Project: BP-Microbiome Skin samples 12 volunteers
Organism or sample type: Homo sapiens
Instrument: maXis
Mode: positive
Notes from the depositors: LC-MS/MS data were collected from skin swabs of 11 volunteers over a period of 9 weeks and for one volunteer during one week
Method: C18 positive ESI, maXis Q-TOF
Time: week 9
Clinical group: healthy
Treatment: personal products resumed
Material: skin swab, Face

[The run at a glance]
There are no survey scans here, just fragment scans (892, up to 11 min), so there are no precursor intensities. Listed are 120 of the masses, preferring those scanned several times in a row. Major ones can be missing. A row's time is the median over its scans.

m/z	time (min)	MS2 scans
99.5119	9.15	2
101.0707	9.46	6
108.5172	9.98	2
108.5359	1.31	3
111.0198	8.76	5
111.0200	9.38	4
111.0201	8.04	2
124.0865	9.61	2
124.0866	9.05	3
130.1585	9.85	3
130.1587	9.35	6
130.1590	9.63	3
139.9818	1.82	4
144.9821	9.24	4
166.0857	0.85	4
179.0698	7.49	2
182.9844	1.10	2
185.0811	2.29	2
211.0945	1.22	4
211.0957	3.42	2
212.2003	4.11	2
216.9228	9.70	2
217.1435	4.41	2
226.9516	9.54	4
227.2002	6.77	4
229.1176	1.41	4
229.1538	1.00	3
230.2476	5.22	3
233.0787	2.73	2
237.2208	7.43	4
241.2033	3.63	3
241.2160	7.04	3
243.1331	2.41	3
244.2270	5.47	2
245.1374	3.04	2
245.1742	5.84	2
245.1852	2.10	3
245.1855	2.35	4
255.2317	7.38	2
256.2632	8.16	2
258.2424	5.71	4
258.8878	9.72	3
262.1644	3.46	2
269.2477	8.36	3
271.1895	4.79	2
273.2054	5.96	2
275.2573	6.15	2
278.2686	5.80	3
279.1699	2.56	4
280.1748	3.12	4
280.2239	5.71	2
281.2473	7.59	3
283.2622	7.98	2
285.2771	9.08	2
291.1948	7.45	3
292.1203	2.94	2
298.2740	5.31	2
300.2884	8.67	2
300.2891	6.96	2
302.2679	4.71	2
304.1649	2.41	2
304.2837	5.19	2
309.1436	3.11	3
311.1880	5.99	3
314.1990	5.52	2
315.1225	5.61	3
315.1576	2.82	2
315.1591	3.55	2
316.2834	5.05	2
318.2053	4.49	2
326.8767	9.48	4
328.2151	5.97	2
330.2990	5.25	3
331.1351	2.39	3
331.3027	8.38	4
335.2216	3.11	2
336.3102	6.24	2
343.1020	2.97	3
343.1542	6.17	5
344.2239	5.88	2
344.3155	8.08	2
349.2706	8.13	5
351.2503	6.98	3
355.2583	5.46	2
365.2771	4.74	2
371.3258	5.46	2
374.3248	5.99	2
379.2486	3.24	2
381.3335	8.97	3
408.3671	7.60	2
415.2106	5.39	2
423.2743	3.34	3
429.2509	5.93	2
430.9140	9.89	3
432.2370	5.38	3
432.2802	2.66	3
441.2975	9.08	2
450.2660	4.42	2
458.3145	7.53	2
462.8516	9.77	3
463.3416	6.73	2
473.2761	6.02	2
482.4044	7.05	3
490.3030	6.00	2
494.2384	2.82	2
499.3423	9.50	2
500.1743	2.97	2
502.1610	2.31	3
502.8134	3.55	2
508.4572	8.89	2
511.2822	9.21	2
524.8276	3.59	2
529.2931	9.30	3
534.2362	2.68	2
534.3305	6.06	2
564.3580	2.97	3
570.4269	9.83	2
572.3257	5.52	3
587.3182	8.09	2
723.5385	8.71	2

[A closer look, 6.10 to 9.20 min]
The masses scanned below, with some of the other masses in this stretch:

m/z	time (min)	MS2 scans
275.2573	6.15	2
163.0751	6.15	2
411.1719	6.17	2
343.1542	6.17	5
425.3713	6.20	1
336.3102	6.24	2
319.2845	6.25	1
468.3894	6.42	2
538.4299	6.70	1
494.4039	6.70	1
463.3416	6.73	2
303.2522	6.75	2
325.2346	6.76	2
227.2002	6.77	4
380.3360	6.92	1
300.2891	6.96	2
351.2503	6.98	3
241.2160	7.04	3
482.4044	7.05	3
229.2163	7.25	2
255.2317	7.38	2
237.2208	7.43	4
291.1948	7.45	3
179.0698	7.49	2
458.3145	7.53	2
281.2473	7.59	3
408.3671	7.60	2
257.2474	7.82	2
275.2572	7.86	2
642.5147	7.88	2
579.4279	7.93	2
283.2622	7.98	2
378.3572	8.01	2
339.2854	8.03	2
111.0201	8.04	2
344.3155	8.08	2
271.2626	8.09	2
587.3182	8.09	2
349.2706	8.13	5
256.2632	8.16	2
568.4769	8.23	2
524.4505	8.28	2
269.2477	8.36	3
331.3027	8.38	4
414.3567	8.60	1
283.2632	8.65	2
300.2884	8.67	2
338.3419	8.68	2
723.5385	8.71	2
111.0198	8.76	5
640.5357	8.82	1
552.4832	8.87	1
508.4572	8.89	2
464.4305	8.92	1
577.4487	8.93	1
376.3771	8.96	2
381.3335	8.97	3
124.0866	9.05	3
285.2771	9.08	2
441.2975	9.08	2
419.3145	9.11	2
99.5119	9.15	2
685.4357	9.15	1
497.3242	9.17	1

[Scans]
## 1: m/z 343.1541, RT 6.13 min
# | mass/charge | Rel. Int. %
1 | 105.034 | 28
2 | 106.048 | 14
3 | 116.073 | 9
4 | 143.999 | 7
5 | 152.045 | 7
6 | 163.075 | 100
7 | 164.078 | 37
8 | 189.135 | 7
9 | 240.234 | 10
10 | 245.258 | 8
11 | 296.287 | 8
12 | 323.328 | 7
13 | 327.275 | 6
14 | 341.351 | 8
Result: [M+H]+ of C20H22O5; best candidate, uncertain: Di(propylene glycol) dibenzoate, CC(COCC(C)OC(=O)c1ccccc1)OC(=O)c1ccccc1.
Ranked candidates for C20H22O5 [M+H]+:
0.63 Di(propylene glycol) dibenzoate, CC(COCC(C)OC(=O)c1ccccc1)OC(=O)c1ccccc1
0.07 2-(2-benzoyloxypropoxy)propyl benzoate, CC(COC(=O)c1ccccc1)OCC(C)OC(=O)c1ccccc1
0.06 3-(3-benzoyloxypropoxy)propyl benzoate, O=C(OCCCOCCCOC(=O)c1ccccc1)c1ccccc1
0.24 something else
Assigned peaks:
m/z 105.034 C7H5O+
m/z 163.075 C10H11O2+

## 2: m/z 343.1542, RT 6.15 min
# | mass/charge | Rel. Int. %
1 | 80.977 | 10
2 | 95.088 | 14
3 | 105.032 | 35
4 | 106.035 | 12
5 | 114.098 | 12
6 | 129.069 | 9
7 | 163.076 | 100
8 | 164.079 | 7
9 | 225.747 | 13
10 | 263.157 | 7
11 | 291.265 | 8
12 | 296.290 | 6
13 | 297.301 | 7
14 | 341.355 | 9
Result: [M+H]+ of C20H22O5; best candidate, uncertain: Di(propylene glycol) dibenzoate, CC(COCC(C)OC(=O)c1ccccc1)OC(=O)c1ccccc1.
Ranked candidates for C20H22O5 [M+H]+:
0.57 Di(propylene glycol) dibenzoate, CC(COCC(C)OC(=O)c1ccccc1)OC(=O)c1ccccc1
0.11 3-(3-benzoyloxypropoxy)propyl benzoate, O=C(OCCCOCCCOC(=O)c1ccccc1)c1ccccc1
0.09 2-(2-benzoyloxypropoxy)propyl benzoate, CC(COC(=O)c1ccccc1)OCC(C)OC(=O)c1ccccc1
0.04 3-(2-benzoyloxypropoxy)propyl benzoate, CC(COCCCOC(=O)c1ccccc1)OC(=O)c1ccccc1
0.19 something else
Assigned peaks:
m/z 105.032 C7H5O+
m/z 129.069 C10H9+
m/z 163.076 C10H11O2+

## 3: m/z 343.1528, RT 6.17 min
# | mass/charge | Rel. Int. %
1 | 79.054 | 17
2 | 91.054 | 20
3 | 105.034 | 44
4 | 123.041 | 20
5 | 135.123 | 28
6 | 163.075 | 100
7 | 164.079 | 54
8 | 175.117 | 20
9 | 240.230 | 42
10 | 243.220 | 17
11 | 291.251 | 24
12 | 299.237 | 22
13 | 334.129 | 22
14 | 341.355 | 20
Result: Tentatively Di(propylene glycol) dibenzoate, CC(COCC(C)OC(=O)c1ccccc1)OC(=O)c1ccccc1 or a related isomer (C20H22O5, [M+H]+). Much of the strong signal is not assigned to this ion.

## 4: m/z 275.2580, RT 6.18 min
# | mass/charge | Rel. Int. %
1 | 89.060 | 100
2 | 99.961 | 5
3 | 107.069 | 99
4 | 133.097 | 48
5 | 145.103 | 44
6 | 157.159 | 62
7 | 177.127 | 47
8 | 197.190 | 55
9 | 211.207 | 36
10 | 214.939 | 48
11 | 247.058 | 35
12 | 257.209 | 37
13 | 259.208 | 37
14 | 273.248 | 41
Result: Low-mass fragments fit 107.069 C4H11O3+, 89.060 C4H9O2+. Commonly read as 89.060 (polyethylene glycol unit), though other structures fit. Ranked ion formulas (unconfirmed): C16H35O3+ 0.37.

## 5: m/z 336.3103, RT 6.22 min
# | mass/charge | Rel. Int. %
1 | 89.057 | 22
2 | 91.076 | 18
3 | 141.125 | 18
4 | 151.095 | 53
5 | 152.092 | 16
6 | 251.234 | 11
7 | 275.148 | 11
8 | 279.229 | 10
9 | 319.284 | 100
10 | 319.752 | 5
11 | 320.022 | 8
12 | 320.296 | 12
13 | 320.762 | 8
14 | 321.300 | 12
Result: Composition C18H42NO4+; not identified further. This ion alone may not settle the call.
Assigned peaks:
m/z 91.076 C4H11O2+
m/z 151.095 C6H15O4+
m/z 152.092 C5H14NO4+
m/z 319.284 C18H39O4+

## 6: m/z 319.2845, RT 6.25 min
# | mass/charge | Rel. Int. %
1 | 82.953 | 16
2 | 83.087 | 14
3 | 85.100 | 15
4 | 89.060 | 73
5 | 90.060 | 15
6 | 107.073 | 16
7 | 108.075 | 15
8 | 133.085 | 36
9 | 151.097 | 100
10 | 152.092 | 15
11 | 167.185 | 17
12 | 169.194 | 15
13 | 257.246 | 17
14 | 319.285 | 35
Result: Ion C18H39O4+, likely [M+H]+ of C18H38O4; structure open. Likely class: Organooxygen compounds.
Ranked candidates for C18H38O4 [M+H]+:
0.13 Triethylene Glycol Monododecyl Ether, CCCCCCCCCCCCOCCOCCOCCO
0.87 something else
Assigned peaks:
m/z 83.087 C6H11+
m/z 85.100 C6H13+
m/z 151.097 C6H15O4+
m/z 169.194 C12H25+
m/z 257.246 C16H33O2+
m/z 319.285 precursor

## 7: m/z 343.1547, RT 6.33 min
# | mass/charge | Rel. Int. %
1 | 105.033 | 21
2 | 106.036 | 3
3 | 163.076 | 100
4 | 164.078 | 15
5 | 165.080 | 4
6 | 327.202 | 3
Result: [M+H]+ of C20H22O5; best candidate, uncertain: Di(propylene glycol) dibenzoate, CC(COCC(C)OC(=O)c1ccccc1)OC(=O)c1ccccc1. A better scan would help confirm this.
Ranked candidates for C20H22O5 [M+H]+:
0.56 Di(propylene glycol) dibenzoate, CC(COCC(C)OC(=O)c1ccccc1)OC(=O)c1ccccc1
0.06 2-(2-benzoyloxypropoxy)propyl benzoate, CC(COC(=O)c1ccccc1)OCC(C)OC(=O)c1ccccc1
0.05 3-(3-benzoyloxypropoxy)propyl benzoate, O=C(OCCCOCCCOC(=O)c1ccccc1)c1ccccc1
0.33 something else
Assigned peaks:
m/z 105.033 C7H5O+
m/z 163.076 C10H11O2+

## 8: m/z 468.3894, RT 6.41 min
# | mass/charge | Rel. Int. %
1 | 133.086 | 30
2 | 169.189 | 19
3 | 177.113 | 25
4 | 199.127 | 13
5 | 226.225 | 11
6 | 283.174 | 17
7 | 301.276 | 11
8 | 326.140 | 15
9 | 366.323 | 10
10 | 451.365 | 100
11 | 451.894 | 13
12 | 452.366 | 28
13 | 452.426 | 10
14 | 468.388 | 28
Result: Ion formula probably C24H54NO7+. A better scan would help confirm this.
Ranked candidates for C24H50O7 [M+NH4]+:
0.24 Hexaethylene glycol monododecyl ether, CCCCCCCCCCCCOCCOCCOCCOCCOCCOCCO
0.03 CC(C)CC(C)CC(OCCOCCOCCOCCOCCOCCO)C(C)(C)C
0.73 something else
Assigned peaks:
m/z 283.174 C12H27O7+
m/z 451.365 C24H51O7+
m/z 468.388 precursor

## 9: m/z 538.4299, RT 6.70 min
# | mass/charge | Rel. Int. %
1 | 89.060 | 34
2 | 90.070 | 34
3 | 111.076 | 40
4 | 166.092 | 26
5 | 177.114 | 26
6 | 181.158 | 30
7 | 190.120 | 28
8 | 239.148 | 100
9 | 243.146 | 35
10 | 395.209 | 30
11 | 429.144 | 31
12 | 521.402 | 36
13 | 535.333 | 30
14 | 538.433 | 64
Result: Mass differences fit NH3 to 521.402. Low-mass fragments fit 89.060 C4H9O2+. Commonly read as 89.060 (polyethylene glycol unit), though other structures fit.

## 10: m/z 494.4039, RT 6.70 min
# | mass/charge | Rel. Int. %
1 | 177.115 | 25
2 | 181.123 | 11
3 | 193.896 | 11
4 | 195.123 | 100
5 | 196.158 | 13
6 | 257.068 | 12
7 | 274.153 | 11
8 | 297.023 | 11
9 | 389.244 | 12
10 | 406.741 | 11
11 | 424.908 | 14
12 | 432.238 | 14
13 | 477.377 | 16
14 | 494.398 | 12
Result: Mass differences fit NH3 to 477.377. Ranked ion formulas (unconfirmed): C26H56NO7+ 0.26.

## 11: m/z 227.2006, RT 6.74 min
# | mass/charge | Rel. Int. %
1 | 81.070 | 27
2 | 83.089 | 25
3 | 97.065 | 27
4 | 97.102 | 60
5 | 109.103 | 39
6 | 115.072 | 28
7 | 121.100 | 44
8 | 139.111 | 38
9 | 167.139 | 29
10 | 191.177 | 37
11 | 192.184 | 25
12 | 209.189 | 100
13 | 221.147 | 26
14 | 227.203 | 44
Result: Composition C14H27O2+; not identified further. Much of the strong signal is not assigned to this ion.

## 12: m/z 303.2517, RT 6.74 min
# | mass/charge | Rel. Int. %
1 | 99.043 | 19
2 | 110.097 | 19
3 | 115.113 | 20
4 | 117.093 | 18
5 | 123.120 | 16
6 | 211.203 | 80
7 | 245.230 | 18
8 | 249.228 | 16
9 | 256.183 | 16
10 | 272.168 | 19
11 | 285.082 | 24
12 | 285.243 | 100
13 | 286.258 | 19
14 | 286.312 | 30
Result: Probably MG 14:0, C17H34O4, as [M+H]+. Much of the strong signal is not assigned to this ion.

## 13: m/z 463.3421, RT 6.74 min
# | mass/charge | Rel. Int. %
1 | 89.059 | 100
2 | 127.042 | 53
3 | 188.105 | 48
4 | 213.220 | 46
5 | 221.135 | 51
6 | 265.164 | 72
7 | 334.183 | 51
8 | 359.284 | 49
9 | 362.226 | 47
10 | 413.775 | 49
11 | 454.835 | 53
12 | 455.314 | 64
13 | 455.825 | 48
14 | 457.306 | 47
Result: Ion formula probably C28H47O5+. A better scan would help confirm this. Much of the strong signal is not assigned to this ion.

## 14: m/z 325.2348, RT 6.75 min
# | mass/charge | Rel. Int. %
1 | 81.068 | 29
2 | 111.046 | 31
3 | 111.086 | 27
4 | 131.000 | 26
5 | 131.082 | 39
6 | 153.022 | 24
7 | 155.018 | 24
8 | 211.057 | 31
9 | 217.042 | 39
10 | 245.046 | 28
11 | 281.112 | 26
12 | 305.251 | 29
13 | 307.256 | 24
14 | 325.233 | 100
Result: Comes out with scan 12, and together they fit one molecule, C17H34O4, as [M+H]+ there and [M+Na]+ here. The ion is then C17H34NaO4+.

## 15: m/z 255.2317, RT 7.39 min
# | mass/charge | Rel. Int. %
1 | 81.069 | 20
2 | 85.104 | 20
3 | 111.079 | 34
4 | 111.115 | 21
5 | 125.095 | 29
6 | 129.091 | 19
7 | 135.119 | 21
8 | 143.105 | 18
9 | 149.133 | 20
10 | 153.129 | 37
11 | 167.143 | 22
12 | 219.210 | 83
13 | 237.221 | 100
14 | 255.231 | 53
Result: Composition C16H31O2+; not identified further.
Assigned peaks:
m/z 81.069 C6H9+
m/z 111.079 C7H11O+
m/z 125.095 C8H13O+
m/z 129.091 C7H13O2+
m/z 143.105 C8H15O2+
m/z 153.129 C10H17O+
m/z 167.143 C11H19O+
m/z 219.210 C16H27+
m/z 237.221 C16H29O+
m/z 255.231 precursor

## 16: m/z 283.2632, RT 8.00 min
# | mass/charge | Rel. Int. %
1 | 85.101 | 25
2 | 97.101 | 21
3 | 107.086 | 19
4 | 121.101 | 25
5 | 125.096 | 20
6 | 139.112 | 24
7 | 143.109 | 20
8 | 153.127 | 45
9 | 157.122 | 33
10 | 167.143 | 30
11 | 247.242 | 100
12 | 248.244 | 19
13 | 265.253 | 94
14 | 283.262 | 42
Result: Composition C18H35O2+; not identified further.
Assigned peaks:
m/z 85.101 C6H13+
m/z 97.101 C7H13+
m/z 107.086 C8H11+
m/z 121.101 C9H13+
m/z 125.096 C8H13O+
m/z 139.112 C9H15O+
m/z 153.127 C10H17O+
m/z 157.122 C9H17O2+
m/z 167.143 C11H19O+
m/z 247.242 C18H31+
m/z 265.253 C18H33O+
m/z 283.262 precursor

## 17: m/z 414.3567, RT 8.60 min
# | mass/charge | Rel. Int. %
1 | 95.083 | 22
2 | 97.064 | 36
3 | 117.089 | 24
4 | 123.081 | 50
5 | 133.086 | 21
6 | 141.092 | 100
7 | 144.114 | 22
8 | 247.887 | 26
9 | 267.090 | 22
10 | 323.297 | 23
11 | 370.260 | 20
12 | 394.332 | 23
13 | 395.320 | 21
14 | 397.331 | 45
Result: Composition C24H48NO4+; not identified further.
Assigned peaks:
m/z 97.064 C6H9O+
m/z 123.081 C8H11O+
m/z 141.092 C8H13O2+
m/z 323.297 C21H39O2+
m/z 397.331 C24H45O4+

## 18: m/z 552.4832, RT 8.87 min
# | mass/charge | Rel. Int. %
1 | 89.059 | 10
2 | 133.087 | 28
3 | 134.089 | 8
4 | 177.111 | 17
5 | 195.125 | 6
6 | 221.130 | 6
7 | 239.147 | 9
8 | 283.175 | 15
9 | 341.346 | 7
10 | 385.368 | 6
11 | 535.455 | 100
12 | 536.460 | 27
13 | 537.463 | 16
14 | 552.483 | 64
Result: Ion C30H66NO7+, likely [M+NH4]+ of C30H62O7; structure open. Likely class: Organooxygen compounds.
Ranked candidates for C30H62O7 [M+NH4]+:
0.49 CCCCCCCCCCCCCCCCCCOCCOCCOCCOCCOCCOCCO
0.51 something else
Assigned peaks:
m/z 239.147 C10H23O6+
m/z 283.175 C12H27O7+
m/z 535.455 C30H63O7+
m/z 552.483 precursor

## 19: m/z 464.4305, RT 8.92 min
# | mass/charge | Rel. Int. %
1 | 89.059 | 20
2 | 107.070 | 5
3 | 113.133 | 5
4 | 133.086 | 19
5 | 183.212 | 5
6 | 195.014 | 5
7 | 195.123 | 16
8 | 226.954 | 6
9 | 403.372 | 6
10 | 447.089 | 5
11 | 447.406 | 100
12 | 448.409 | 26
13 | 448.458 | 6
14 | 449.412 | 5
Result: Ion C26H58NO5+, likely [M+NH4]+ of C26H54O5; structure open. A better scan would help confirm this.
Ranked candidates for C26H54O5 [M+NH4]+:
0.24 2-[2-[2-(2-octadecoxyethoxy)ethoxy]ethoxy]ethanol, CCCCCCCCCCCCCCCCCCOCCOCCOCCOCCO
0.76 something else
Assigned peaks:
m/z 107.070 C4H11O3+
m/z 113.133 C8H17+
m/z 195.123 C8H19O5+
m/z 447.406 C26H55O5+

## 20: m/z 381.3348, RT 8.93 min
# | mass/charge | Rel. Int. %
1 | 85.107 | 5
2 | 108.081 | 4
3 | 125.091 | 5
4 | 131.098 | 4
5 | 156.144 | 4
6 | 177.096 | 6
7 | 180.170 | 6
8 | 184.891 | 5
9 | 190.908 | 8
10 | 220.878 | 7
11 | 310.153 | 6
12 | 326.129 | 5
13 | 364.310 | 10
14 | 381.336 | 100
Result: Composition C22H46NaO3+; not identified further. This ion alone may not settle the call.

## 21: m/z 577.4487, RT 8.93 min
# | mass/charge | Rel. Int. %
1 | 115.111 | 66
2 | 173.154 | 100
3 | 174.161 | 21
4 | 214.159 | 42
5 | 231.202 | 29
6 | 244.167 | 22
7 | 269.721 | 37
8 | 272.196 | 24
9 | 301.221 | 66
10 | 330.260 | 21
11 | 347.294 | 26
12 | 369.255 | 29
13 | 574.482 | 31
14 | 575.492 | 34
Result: Ion formula probably C35H61O6+. A better scan would help confirm this. Much of the strong signal is not assigned to this ion.

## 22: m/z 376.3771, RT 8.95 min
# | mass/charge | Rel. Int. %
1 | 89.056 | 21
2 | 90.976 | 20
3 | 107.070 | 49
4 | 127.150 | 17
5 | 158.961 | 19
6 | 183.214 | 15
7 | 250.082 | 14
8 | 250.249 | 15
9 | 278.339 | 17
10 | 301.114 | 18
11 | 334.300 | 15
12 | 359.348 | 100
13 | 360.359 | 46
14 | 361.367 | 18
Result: Ion formula probably C22H50NO3+. A better scan would help confirm this.

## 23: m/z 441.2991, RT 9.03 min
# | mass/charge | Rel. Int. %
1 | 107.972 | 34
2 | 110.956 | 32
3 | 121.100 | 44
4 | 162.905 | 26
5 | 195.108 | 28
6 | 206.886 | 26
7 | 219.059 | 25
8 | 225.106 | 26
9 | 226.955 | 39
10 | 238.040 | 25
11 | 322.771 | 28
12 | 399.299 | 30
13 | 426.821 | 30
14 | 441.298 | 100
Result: Ion formula probably C26H42NaO4+. This ion alone may not settle the call. Much of the strong signal is not assigned to this ion.

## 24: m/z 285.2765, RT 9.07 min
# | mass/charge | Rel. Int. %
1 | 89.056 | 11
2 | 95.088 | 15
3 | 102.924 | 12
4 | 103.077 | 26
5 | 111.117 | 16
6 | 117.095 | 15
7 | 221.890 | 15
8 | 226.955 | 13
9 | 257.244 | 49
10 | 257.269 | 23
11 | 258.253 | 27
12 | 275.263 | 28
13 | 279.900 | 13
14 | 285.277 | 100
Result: Ion formula probably C18H37O2+. A better scan would help confirm this. Much of the strong signal is not assigned to this ion.

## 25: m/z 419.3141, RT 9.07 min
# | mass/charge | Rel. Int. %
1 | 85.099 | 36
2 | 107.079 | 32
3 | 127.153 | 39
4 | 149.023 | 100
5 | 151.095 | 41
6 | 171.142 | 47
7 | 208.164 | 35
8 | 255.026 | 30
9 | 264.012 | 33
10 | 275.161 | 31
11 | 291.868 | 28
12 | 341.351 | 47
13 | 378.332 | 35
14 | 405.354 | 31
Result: Ion formula probably C26H43O4+. A better scan would help confirm this. Much of the strong signal is not assigned to this ion.

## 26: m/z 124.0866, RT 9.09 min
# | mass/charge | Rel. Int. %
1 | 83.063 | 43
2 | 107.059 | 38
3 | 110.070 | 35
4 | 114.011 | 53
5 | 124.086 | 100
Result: Ion formula probably C6H10N3+.

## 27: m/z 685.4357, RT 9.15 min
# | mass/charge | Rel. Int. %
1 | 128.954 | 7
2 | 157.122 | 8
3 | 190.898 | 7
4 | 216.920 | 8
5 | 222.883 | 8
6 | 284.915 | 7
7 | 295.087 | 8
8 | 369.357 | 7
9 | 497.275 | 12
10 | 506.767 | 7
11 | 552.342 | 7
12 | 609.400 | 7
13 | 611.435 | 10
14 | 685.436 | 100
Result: Ion formula probably C42H63NaO4P+. This ion alone may not settle the call.

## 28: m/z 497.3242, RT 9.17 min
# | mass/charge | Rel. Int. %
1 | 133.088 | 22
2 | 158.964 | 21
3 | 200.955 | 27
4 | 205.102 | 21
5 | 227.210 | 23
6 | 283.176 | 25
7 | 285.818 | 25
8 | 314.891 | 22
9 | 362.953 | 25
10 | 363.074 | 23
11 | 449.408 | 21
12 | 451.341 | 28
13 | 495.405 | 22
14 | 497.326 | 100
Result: Ion formula probably C29H46NaO5+. This ion alone may not settle the call. Much of the strong signal is not assigned to this ion.

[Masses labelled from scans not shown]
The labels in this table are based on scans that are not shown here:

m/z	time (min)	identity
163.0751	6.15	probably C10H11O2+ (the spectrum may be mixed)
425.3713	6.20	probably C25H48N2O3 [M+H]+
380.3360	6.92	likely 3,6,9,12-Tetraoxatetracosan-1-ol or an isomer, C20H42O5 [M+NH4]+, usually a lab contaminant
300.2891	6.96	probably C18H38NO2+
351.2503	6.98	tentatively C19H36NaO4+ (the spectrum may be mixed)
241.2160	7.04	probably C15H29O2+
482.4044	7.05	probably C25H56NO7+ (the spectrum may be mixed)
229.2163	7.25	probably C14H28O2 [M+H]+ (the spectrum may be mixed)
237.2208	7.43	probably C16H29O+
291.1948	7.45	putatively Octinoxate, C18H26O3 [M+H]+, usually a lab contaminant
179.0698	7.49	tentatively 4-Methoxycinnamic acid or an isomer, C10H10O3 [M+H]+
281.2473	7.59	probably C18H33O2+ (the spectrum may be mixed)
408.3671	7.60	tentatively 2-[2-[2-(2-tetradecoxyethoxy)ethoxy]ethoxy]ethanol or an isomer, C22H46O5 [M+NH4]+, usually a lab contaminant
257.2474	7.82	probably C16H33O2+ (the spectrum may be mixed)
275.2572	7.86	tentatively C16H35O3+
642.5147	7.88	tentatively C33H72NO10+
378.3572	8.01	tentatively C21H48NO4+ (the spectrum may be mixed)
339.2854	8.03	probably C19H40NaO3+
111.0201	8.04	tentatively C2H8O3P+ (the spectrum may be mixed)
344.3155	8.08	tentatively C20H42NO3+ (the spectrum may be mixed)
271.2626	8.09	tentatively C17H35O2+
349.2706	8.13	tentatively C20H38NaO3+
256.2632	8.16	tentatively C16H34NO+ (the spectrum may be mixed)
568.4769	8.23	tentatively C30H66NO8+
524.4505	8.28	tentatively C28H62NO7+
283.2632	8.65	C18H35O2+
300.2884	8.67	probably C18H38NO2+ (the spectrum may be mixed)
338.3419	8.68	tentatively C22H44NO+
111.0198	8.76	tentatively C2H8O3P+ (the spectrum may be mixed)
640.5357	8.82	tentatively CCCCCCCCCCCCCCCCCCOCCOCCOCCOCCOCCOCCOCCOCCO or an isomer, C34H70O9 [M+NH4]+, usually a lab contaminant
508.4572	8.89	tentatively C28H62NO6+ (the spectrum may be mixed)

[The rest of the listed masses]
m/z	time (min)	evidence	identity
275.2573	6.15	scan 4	no label
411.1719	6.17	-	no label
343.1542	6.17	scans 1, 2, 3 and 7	tentatively Di(propylene glycol) dibenzoate, C20H22O5 [M+H]+, usually a lab contaminant
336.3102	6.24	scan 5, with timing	probably [M+NH4]+ of the molecule that gives 319.2845 (C18H38O4)
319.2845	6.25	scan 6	probably C18H38O4 [M+H]+
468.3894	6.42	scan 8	tentatively C24H54NO7+
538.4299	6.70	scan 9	no label
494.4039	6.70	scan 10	no label
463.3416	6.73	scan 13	tentatively C28H47O5+ (the spectrum may be mixed)
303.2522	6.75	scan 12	likely MG 14:0, C17H34O4 [M+H]+ (the spectrum may be mixed)
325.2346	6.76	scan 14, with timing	probably [M+Na]+ of the molecule that gives 303.2522 (likely MG 14:0)
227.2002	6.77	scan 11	probably C14H27O2+ (the spectrum may be mixed)
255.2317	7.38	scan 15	C16H31O2+
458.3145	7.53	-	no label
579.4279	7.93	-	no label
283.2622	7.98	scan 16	C18H35O2+
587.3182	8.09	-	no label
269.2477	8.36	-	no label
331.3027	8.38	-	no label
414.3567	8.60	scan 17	C24H48NO4+
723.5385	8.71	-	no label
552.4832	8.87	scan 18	probably C30H62O7 [M+NH4]+
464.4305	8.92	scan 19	probably C26H54O5 [M+NH4]+
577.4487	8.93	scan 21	tentatively C35H61O6+ (the spectrum may be mixed)
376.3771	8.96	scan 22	tentatively C22H50NO3+
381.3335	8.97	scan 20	probably C22H46NaO3+
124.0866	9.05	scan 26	tentatively C6H10N3+
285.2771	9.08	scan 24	tentatively C18H37O2+ (the spectrum may be mixed)
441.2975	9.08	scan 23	tentatively C26H42NaO4+ (the spectrum may be mixed)
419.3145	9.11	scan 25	tentatively C26H43O4+ (the spectrum may be mixed)
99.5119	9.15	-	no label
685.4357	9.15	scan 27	tentatively C42H63NaO4P+
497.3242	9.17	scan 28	tentatively C29H46NaO5+ (the spectrum may be mixed)

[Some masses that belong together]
- At 6.25 min, 2 masses probably come from one molecule, C18H38O4: 319.2845 [M+H]+ and 336.3102 [M+NH4]+.
- At 6.75 min, 2 masses probably come from one molecule, likely MG 14:0 (C17H34O4): 303.2522 [M+H]+ and 325.2346 [M+Na]+.